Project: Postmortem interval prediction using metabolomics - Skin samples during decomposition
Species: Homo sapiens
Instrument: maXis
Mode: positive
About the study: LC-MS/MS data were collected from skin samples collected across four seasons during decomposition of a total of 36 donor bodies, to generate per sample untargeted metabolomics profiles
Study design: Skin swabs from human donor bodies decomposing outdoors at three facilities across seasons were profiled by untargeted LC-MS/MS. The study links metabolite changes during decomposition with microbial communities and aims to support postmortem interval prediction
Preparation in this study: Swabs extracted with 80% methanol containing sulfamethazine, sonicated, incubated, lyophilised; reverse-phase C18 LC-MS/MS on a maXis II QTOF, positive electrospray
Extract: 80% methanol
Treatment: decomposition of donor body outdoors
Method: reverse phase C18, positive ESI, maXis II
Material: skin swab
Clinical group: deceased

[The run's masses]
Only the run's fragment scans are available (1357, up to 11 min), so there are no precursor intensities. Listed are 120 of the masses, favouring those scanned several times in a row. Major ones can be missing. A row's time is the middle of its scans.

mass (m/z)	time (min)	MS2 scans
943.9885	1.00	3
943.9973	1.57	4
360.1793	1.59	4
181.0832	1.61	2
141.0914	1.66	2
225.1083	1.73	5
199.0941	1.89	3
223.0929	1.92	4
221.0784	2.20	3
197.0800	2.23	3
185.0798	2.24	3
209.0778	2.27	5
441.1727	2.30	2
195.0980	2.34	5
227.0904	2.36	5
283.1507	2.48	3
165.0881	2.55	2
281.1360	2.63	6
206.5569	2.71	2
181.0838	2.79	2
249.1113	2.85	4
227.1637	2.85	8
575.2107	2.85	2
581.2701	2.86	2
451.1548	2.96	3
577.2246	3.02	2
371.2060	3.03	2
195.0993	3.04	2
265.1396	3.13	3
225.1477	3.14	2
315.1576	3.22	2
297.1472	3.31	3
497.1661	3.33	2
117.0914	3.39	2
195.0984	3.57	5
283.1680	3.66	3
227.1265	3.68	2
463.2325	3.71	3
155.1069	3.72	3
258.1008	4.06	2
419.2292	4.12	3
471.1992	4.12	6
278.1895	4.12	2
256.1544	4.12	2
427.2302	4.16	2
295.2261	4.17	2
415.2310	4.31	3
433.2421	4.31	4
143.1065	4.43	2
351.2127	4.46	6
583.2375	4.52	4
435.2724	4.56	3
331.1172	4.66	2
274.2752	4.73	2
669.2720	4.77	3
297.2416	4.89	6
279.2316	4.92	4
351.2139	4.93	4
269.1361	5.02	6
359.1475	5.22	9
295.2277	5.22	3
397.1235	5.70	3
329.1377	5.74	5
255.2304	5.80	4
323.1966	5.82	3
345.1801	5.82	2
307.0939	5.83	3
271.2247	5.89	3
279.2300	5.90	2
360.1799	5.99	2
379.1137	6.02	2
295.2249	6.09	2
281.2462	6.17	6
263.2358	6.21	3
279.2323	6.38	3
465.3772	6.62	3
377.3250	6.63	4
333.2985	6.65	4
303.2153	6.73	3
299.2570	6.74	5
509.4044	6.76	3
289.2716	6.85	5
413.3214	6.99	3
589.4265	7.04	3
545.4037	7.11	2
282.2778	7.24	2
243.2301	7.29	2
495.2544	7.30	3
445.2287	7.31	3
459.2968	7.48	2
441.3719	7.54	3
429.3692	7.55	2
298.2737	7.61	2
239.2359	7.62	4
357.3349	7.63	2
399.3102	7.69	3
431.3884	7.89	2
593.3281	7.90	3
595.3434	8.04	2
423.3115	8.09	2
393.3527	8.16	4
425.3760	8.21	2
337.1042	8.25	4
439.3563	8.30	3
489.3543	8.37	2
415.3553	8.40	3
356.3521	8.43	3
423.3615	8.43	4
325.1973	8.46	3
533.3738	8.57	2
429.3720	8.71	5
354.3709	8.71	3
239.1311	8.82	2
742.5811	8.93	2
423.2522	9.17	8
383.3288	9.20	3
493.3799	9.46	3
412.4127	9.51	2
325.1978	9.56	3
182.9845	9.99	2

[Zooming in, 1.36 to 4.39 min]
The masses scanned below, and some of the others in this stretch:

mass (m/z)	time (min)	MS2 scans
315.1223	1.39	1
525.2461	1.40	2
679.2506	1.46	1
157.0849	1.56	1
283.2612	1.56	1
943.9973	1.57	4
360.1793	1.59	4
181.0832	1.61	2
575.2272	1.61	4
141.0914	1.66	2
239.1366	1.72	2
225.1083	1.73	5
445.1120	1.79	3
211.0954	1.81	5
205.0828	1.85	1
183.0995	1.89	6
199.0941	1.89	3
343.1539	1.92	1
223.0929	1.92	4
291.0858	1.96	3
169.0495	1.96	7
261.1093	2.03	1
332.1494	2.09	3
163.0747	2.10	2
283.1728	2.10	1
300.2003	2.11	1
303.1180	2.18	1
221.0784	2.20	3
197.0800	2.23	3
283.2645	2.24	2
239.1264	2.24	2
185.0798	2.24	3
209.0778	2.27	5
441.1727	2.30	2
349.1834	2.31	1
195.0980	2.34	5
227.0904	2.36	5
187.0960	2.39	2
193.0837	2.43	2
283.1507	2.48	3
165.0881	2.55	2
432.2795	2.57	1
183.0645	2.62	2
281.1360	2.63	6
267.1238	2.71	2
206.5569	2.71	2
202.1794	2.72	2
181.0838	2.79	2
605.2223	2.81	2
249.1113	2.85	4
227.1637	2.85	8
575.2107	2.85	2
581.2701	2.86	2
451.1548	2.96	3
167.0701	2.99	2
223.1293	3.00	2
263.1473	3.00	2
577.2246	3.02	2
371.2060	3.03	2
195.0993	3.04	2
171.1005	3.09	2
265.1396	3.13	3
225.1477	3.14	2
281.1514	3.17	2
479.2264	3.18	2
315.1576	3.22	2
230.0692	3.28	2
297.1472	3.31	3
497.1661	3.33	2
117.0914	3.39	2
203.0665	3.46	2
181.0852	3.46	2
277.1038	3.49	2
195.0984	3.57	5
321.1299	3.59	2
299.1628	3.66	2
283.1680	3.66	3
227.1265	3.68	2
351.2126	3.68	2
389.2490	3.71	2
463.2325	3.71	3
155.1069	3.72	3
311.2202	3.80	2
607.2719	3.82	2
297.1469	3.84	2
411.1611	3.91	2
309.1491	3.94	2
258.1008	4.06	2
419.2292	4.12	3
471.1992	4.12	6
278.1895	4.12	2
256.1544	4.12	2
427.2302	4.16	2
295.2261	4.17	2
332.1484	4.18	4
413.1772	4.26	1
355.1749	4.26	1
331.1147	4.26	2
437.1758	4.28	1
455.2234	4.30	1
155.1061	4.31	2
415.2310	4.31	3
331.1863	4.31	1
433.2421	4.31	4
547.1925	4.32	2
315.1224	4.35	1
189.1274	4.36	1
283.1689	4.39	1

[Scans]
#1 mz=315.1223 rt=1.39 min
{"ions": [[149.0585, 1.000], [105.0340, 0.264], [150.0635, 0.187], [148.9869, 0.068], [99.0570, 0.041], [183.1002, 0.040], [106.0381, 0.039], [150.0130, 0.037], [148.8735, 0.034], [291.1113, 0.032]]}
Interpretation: Tentatively Diethylene glycol dibenzoate, O=C(OCCOCCOC(=O)c1ccccc1)c1ccccc1 (C18H18O5, [M+H]+). A better scan would help confirm this. Estimated probability 0.63.
Ranked candidates for C18H18O5 [M+H]+:
- Diethylene glycol dibenzoate, O=C(OCCOCCOC(=O)c1ccccc1)c1ccccc1: 0.63
- something else: 0.37
Peaks:
- 183.1002 C10H15O3+ (C8H4O2 lost)
- 149.0585 C9H9O2+ (C9H10O3 lost)
- 105.0340 C7H5O+

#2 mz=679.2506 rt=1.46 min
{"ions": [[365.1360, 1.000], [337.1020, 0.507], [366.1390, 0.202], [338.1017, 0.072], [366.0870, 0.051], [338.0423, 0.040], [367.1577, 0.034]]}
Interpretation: Best ion formula, uncertain: C35H35N8O5S+. A better scan would help confirm this. Estimated probability 0.61.
Ranked candidates for C35H34N8O5S [M+H]+:
- [C-]#[N+]C(=Cc1cc2c(s1)-c1ccc(N(C)CCOC(=O)NCc3ccc(COc4nc(N)nc5nc[nH]c45)cc3)cc1C2(C)C)C(=O)OC: 0.16
- COC(=O)C(C#N)=Cc1cc2c(s1)-c1ccc(N(C)CCOC(=O)NCc3ccc(COc4nc(N)nc5nc[nH]c45)cc3)cc1C2(C)C: 0.07
- something else: 0.77

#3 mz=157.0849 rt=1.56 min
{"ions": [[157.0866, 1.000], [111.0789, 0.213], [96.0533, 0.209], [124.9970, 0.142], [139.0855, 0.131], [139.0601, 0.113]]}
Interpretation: Best ion formula, uncertain: C8H13O3+. A better scan would help confirm this.

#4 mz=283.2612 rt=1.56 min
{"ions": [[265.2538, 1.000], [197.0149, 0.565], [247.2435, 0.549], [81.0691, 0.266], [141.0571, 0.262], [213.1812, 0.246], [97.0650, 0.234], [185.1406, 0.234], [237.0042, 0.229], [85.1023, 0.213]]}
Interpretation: Best ion formula, uncertain: C18H35O2+. Some main peaks are unassigned, so the spectrum may be mixed.

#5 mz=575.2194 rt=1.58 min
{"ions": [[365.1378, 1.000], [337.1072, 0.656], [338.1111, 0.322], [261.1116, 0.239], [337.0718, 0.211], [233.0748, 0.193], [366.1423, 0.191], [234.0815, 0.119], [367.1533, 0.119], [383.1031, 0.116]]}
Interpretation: Likely formula C31H36O9 ([M+Na]+, ion C31H36NaO9+). A better scan would help confirm this. Estimated probability 0.74.

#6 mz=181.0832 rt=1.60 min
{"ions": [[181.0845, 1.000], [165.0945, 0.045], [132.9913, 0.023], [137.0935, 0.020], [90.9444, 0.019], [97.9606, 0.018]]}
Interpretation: Best ion formula, uncertain: C10H13O3+. A better scan would help confirm this.

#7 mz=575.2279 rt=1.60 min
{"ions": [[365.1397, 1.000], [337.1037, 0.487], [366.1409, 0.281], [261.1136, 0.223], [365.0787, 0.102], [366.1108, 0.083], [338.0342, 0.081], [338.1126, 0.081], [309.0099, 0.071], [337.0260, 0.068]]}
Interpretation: Likely formula C31H36O9 ([M+Na]+, ion C31H36NaO9+). Estimated probability 0.74.
Peaks:
- 261.1136 C15H17O4+

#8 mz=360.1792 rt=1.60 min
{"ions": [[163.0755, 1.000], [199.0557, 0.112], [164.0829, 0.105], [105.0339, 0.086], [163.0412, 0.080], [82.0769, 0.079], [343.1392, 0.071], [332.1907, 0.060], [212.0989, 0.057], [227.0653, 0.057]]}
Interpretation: Likely Di(propylene glycol) dibenzoate, CC(COCC(C)OC(=O)c1ccccc1)OC(=O)c1ccccc1 or a close isomer (C20H22O5, [M+NH4]+). Estimated probability 0.79. Likely class: Benzene and substituted derivatives.
Ranked candidates for C20H22O5 [M+NH4]+:
- Di(propylene glycol) dibenzoate, CC(COCC(C)OC(=O)c1ccccc1)OC(=O)c1ccccc1: 0.48
- 2-(2-benzoyloxypropoxy)propyl benzoate, CC(COC(=O)c1ccccc1)OCC(C)OC(=O)c1ccccc1: 0.21
- 2-(1-benzoyloxypropan-2-yloxy)propyl benzoate, CC(COC(=O)c1ccccc1)OC(C)COC(=O)c1ccccc1: 0.11
- 3-(3-benzoyloxypropoxy)propyl benzoate, O=C(OCCCOCCCOC(=O)c1ccccc1)c1ccccc1: 0.09
- something else: 0.11
Peaks:
- 163.0755 C10H11O2+ (C10H15NO3 lost)
- 105.0339 C7H5O+

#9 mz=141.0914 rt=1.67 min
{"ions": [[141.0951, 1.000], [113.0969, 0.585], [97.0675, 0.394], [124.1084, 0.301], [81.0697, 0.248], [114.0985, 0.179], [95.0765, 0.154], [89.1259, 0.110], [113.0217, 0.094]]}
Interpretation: Losses from the precursor: CO to 113.0969, C2H4O2 to 81.0697.

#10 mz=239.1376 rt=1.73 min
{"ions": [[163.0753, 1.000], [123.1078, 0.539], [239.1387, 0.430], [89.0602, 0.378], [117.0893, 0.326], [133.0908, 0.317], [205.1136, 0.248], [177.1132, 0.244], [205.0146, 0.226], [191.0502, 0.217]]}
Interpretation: Best ion formula, uncertain: C12H19N2O3+. The call may need more than this one scan.

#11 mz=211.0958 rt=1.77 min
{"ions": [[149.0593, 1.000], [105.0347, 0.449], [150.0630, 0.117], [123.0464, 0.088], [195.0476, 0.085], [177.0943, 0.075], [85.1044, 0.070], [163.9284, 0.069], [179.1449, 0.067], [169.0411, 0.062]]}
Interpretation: [M+H]+ of C11H14O4, probably 2-(2-Hydroxyethoxy)ethyl benzoate, O=C(OCCOCCO)c1ccccc1. Estimated probability 0.76. Likely class: Benzene and substituted derivatives. A better scan would help confirm this.
Ranked candidates for C11H14O4 [M+H]+:
- 2-(2-Hydroxyethoxy)ethyl benzoate, O=C(OCCOCCO)c1ccccc1: 0.76
- something else: 0.24
Peaks:
- 149.0593 C9H9O2+ (*CCOC(=O)c1ccccc1)
- 105.0347 C7H5O+ benzoyl

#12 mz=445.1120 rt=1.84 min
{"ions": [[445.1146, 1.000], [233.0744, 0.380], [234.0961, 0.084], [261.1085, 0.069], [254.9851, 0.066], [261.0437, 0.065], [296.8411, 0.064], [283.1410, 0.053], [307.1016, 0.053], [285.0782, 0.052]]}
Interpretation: Best ion formula, uncertain: C20H22NaO10+. Another ion of the same compound would help confirm this.

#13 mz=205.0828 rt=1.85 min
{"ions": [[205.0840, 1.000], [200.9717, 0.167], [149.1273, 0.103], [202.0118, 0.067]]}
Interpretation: Best ion formula, uncertain: C10H14NaO3+. Another ion of the same compound would help confirm this.

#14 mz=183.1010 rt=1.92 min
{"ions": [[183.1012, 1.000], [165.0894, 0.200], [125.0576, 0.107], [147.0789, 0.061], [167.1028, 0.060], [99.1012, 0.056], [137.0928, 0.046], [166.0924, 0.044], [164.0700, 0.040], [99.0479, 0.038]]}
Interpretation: Ion formula C10H15O3+; adduct and structure open.

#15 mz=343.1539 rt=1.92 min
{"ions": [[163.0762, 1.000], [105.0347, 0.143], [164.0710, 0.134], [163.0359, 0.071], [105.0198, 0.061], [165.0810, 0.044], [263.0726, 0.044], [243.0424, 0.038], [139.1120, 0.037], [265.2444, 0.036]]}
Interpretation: Tentatively Di(propylene glycol) dibenzoate, CC(COCC(C)OC(=O)c1ccccc1)OC(=O)c1ccccc1 (C20H22O5, [M+H]+). A better scan would help confirm this. Estimated probability 0.61.
Ranked candidates for C20H22O5 [M+H]+:
- Di(propylene glycol) dibenzoate, CC(COCC(C)OC(=O)c1ccccc1)OC(=O)c1ccccc1: 0.61
- 2-(2-benzoyloxypropoxy)propyl benzoate, CC(COC(=O)c1ccccc1)OCC(C)OC(=O)c1ccccc1: 0.05
- something else: 0.34
Peaks:
- 263.0726 C17H11O3+
- 163.0762 C10H11O2+ (C10H12O3 lost)
- 105.0347 C7H5O+
- 105.0198 C3H5O4+

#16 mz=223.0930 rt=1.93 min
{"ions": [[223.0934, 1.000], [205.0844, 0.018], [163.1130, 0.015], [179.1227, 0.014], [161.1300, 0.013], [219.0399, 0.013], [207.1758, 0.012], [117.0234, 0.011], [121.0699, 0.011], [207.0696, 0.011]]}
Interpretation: Best ion formula, uncertain: C10H16NaO4+. A better scan would help confirm this.

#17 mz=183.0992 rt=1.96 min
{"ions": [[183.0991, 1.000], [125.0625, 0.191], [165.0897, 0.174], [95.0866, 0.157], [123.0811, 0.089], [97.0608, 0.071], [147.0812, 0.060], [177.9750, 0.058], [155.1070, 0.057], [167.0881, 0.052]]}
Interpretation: Losses from the precursor: H2O to 165.0897.

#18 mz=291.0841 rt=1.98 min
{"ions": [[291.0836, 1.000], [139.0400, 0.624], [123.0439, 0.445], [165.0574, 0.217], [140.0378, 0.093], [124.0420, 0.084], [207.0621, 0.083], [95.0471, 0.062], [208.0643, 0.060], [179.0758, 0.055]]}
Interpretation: Likely formula C15H14O6 ([M+H]+, ion C15H15O6+). Estimated probability 0.90. Likely class: Flavonoids.
Ranked candidates for C15H14O6 [M+H]+:
- epicatechin, Oc1cc(O)c2c(c1)OC(c1ccc(O)c(O)c1)C(O)C2: 0.32
- 2-(2,3-dihydroxyphenyl)-3,4-dihydro-2H-chromene-3,5,7-triol, Oc1cc(O)c2c(c1)OC(c1cccc(O)c1O)C(O)C2: 0.07
- something else: 0.61
Peaks:
- 291.0836 C15H15O6+ (precursor)
- 139.0400 C7H7O3+ (C8H8O3 lost)
- 123.0439 C7H7O2+ (C8H8O4 lost)

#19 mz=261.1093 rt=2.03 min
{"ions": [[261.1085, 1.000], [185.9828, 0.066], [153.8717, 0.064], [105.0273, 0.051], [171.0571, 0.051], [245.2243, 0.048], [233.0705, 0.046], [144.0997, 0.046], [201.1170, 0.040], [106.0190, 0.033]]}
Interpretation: Best ion formula, uncertain: C13H18NaO4+. Another ion of the same compound would help confirm this.

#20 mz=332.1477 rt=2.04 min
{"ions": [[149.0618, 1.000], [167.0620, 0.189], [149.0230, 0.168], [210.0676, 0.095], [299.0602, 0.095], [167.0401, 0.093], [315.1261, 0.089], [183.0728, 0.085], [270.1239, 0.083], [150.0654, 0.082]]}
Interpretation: Best ion formula, uncertain: C18H22NO5+. A better scan would help confirm this. Some main peaks are unassigned, so the spectrum may be mixed.

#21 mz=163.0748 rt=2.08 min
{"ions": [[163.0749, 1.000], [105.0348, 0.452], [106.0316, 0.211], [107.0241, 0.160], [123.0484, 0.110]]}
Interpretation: Likely formula C10H10O2 ([M+H]+, ion C10H11O2+).

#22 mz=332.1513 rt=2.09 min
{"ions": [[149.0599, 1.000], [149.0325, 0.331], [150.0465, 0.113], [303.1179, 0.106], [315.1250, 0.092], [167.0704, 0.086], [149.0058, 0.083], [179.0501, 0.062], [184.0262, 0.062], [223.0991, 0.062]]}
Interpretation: Best ion formula, uncertain: C18H22NO5+. A better scan would help confirm this. Estimated probability 0.86.
Peaks:
- 315.1250 C18H19O5+ (NH3 lost)
- 184.0262 C7H6NO5+ (C11H16 lost)
- 179.0501 C13H7O+
- 167.0704 C9H11O3+ (C9H11NO2 lost)
- 149.0599 C9H9O2+ (C9H13NO3 lost)

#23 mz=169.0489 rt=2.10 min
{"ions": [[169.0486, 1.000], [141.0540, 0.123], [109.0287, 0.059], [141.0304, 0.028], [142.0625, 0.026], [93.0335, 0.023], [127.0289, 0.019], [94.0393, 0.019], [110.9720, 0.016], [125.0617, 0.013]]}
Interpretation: Likely formula C8H8O4 ([M+H]+, ion C8H9O4+). Estimated probability 0.88.
Ranked candidates for C8H8O4 [M+H]+:
- 3-hydroxy-4-methoxy-6-oxocyclohexa-2,4-diene-1-carbaldehyde, COC1=CC(=O)C(C=O)C=C1O: 0.11
- 2,6-Dimethoxyquinone, COC1=CC(=O)C=C(OC)C1=O: 0.05
- something else: 0.84
Peaks:
- 169.0486 C8H9O4+ (precursor)
- 141.0540 C7H9O3+ (CO lost)
- 109.0287 C6H5O2+ (C2H4O2 lost)
- 93.0335 C6H5O+ (C2H4O3 lost)

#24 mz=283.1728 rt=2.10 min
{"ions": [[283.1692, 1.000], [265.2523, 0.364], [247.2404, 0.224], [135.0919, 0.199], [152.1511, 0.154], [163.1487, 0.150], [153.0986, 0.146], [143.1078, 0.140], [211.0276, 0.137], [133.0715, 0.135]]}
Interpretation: Small ions: 163.1487 C12H19+.

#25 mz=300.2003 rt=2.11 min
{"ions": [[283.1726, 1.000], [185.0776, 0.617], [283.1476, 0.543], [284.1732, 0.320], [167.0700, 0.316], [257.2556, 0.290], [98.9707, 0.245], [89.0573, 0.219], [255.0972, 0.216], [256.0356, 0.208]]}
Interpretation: Ion formula C12H30NO7+; adduct and structure open. A better scan would help confirm this. Some main peaks are unassigned, so the spectrum may be mixed.

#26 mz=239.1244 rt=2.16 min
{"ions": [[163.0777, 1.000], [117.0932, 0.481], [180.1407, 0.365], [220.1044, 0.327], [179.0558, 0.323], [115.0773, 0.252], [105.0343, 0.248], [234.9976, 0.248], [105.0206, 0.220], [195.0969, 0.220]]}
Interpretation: Ion formula C13H19O4+; adduct and structure open. A better scan would help confirm this. Some main peaks are unassigned, so the spectrum may be mixed.

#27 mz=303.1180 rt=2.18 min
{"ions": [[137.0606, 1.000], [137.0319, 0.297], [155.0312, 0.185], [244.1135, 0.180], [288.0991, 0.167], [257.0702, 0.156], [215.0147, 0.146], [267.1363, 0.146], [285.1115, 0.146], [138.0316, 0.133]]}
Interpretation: Formula candidates: C12H19N2O7+, score 0.12.

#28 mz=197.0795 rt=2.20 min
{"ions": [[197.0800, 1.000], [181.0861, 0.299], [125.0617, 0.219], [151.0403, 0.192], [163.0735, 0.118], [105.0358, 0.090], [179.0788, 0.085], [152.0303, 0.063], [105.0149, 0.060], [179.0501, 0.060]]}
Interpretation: Ion formula C10H13O4+; adduct and structure open. A better scan would help confirm this.

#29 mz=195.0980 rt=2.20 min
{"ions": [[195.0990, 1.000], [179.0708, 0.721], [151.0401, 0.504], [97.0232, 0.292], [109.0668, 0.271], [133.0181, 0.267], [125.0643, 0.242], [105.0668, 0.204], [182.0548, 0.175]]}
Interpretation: Best ion formula, uncertain: C9H16NaO3+. A better scan would help confirm this.

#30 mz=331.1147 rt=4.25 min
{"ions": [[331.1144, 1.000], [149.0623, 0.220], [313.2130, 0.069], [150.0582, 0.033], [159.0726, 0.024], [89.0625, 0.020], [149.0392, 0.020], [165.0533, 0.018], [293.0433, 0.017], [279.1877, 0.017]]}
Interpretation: Best ion formula, uncertain: C18H19O6+. A better scan would help confirm this.

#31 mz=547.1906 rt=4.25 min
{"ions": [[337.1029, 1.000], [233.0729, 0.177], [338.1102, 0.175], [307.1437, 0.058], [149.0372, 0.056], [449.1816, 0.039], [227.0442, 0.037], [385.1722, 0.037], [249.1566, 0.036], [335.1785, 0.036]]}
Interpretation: Formula candidates: C26H31N2O11+, score 0.08.

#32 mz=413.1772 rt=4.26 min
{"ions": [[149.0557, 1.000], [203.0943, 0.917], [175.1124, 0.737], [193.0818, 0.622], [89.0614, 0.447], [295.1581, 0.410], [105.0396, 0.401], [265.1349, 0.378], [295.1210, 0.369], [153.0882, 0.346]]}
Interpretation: Small ions: 89.0614 C4H9O2+.

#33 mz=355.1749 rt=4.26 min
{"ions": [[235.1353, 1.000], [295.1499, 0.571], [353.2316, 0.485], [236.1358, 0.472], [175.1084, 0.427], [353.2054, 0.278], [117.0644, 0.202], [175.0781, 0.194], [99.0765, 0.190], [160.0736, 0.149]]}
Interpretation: Small ions: 117.0644 C4H9N2O2+.

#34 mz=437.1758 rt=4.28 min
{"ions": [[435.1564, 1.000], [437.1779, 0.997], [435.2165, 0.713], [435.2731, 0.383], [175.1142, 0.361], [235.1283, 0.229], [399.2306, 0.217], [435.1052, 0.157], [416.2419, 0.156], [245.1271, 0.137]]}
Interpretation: Best ion formula, uncertain: C20H30NaO9+. A better scan would help confirm this. Some main peaks are unassigned, so the spectrum may be mixed.

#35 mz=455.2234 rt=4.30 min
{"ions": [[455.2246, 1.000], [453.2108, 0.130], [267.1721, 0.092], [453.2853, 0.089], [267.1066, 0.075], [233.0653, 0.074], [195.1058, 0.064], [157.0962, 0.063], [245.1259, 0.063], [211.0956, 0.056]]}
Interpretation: Ion formula C21H36NaO9+; adduct and structure open. Another ion of the same compound would help confirm this.

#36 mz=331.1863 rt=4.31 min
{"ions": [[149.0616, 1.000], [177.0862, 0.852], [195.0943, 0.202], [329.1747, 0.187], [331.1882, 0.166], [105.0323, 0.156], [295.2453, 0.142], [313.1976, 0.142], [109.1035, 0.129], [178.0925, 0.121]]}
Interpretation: Best ion formula, uncertain: C20H27O4+. A better scan would help confirm this. Some main peaks are unassigned, so the spectrum may be mixed.

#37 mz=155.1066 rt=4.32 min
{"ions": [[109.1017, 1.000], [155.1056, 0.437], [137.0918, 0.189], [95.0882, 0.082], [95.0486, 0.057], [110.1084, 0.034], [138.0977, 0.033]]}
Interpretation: Likely formula C9H14O2 ([M+H]+, ion C9H15O2+). A better scan would help confirm this. Estimated probability 0.91.
Ranked candidates for C9H14O2 [M+H]+:
- 4-methyl-2-propan-2-yl-2,3-dihydropyran-6-one, CC1=CC(=O)OC(C(C)C)C1: 0.34
- 2-nonen-4-olide, CCCCCC1C=CC(=O)O1: 0.14
- 2-butan-2-yl-2,3-dihydropyran-6-one, CCC(C)C1CC=CC(=O)O1: 0.03
- 2-butyl-3-methyl-2H-furan-5-one, CCCCC1OC(=O)C=C1C: 0.03
- 2-(3-methylcyclohexen-1-yl)acetic acid, CC1C=C(CC(=O)O)CCC1: 0.03
- something else: 0.43
Peaks:
- 155.1056 C9H15O2+ (precursor)
- 109.1017 C8H13+ (CH2O2 lost)
- 95.0486 C6H7O+ (C3H8O lost)

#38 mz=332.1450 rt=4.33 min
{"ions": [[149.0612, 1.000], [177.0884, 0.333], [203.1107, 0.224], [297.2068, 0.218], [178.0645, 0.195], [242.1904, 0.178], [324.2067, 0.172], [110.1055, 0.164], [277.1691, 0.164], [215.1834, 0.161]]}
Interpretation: Best ion formula, uncertain: C18H22NO5+. A better scan would help confirm this.

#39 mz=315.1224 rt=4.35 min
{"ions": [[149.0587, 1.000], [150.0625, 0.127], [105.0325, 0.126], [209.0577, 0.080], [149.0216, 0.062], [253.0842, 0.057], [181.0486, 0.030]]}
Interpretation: [M+H]+ of C18H18O5, probably Diethylene glycol dibenzoate, O=C(OCCOCCOC(=O)c1ccccc1)c1ccccc1. Estimated probability 0.81.
Ranked candidates for C18H18O5 [M+H]+:
- Diethylene glycol dibenzoate, O=C(OCCOCCOC(=O)c1ccccc1)c1ccccc1: 0.81
- something else: 0.19
Peaks:
- 253.0842 C16H13O3+ (C2H6O2 lost)
- 209.0577 C14H9O2+ (C4H10O3 lost)
- 149.0587 C9H9O2+ (*CCOC(=O)c1ccccc1)
- 149.0216 C8H5O3+ (C10H14O2 lost)
- 105.0325 C7H5O+ benzoyl

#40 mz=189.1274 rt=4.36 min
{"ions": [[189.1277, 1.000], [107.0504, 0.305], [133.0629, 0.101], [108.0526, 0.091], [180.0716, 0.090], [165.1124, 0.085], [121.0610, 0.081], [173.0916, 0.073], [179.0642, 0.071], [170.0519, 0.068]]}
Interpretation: Best ion formula, uncertain: C13H17O+. May be an in-source fragment.

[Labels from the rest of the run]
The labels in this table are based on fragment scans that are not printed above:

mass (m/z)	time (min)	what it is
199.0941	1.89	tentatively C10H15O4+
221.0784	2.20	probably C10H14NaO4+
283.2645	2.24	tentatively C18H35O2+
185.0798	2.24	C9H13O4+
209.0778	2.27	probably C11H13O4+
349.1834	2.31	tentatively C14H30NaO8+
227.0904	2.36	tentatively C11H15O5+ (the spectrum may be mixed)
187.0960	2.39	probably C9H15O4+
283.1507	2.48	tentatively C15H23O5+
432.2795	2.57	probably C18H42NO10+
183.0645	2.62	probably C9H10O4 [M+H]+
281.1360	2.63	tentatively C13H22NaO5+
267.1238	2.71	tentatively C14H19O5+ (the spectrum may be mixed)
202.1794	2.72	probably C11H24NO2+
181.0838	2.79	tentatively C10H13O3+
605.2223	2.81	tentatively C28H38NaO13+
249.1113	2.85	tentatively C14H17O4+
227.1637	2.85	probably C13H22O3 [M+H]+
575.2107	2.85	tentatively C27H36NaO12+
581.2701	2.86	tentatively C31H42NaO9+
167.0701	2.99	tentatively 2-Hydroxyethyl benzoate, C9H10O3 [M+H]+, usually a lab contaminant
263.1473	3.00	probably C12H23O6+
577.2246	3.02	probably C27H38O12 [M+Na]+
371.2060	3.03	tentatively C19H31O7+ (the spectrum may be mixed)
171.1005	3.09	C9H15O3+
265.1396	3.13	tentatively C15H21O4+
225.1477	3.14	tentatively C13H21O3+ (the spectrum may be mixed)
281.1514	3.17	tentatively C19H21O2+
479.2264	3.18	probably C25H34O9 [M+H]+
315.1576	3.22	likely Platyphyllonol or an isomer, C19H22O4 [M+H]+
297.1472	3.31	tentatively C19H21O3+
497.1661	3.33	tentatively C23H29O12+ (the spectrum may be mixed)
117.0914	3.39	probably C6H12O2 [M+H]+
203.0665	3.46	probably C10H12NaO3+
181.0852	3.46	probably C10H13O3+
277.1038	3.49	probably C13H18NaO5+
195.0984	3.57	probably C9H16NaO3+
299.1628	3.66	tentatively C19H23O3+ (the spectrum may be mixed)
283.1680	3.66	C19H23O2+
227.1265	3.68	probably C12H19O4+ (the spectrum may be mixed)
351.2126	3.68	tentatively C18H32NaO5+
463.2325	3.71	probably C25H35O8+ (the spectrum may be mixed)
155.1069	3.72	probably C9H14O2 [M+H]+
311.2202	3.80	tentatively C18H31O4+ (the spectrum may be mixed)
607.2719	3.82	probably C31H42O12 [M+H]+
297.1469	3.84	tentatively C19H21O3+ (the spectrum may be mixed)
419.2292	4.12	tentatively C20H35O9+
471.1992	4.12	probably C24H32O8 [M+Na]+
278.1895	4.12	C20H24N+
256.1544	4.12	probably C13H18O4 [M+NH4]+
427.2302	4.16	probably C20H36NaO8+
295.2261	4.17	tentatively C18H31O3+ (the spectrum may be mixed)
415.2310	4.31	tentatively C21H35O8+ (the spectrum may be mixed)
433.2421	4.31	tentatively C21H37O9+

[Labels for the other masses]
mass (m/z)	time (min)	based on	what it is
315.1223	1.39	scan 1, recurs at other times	tentatively Diethylene glycol dibenzoate, C18H18O5 [M+H]+, usually a lab contaminant (perhaps background, or a peak's tail)
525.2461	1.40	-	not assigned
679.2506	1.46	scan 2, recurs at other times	tentatively C35H35N8O5S+ (perhaps background, or a peak's tail)
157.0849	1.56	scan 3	tentatively C8H13O3+
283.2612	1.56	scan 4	tentatively C18H35O2+ (the spectrum may be mixed)
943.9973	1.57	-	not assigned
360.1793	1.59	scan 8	likely Di(propylene glycol) dibenzoate or an isomer, C20H22O5 [M+NH4]+, usually a lab contaminant
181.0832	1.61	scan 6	tentatively C10H13O3+
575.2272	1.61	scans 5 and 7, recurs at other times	probably C31H36O9 [M+Na]+ (perhaps background, or a peak's tail)
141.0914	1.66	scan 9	not assigned
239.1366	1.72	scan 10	tentatively C12H19N2O3+
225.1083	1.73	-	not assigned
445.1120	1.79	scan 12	tentatively C20H22NaO10+
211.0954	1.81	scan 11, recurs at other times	likely 2-(2-Hydroxyethoxy)ethyl benzoate, C11H14O4 [M+H]+, usually a lab contaminant (perhaps background, or a peak's tail)
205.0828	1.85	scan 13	tentatively C10H14NaO3+
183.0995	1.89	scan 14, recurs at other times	probably C10H15O3+ (perhaps background, or a peak's tail)
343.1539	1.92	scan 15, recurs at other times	tentatively Di(propylene glycol) dibenzoate, C20H22O5 [M+H]+, usually a lab contaminant (perhaps background, or a peak's tail)
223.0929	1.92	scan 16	tentatively C10H16NaO4+
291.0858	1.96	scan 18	probably C15H14O6 [M+H]+
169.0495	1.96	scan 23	probably C8H8O4 [M+H]+
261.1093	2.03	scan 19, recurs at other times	tentatively C13H18NaO4+ (perhaps background, or a peak's tail)
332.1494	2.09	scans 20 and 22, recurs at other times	tentatively C18H22NO5+ (the spectrum may be mixed) (perhaps background, or a peak's tail)
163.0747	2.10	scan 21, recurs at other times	probably C10H10O2 [M+H]+ (perhaps background, or a peak's tail)
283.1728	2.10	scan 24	not assigned
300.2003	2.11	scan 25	probably C12H30NO7+ (the spectrum may be mixed)
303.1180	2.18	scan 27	not assigned
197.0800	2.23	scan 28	probably C10H13O4+
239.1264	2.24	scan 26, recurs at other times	probably C13H19O4+ (the spectrum may be mixed) (perhaps background, or a peak's tail)
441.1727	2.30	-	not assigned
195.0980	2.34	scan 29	tentatively C9H16NaO3+
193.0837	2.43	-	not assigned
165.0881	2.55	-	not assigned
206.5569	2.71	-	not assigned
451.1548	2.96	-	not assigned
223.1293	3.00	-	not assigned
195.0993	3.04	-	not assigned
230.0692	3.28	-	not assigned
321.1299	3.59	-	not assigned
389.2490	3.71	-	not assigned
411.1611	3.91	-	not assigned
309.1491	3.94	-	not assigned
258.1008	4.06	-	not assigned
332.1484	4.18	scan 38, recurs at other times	tentatively C18H22NO5+ (perhaps background, or a peak's tail)
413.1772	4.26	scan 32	not assigned
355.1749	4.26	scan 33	not assigned
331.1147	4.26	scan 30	tentatively C18H19O6+
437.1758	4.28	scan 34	tentatively C20H30NaO9+ (the spectrum may be mixed)
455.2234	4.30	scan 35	probably C21H36NaO9+
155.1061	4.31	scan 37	probably C9H14O2 [M+H]+
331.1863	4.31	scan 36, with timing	tentatively C20H27O4+ (the spectrum may be mixed), though it may just be [2M+Na]+ of the molecule that gives 155.1061 (C9H14O2)
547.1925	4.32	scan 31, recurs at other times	not assigned (perhaps background, or a peak's tail)
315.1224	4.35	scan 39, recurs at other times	likely Diethylene glycol dibenzoate, C18H18O5 [M+H]+, usually a lab contaminant (perhaps background, or a peak's tail)
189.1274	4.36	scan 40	tentatively C13H17O+
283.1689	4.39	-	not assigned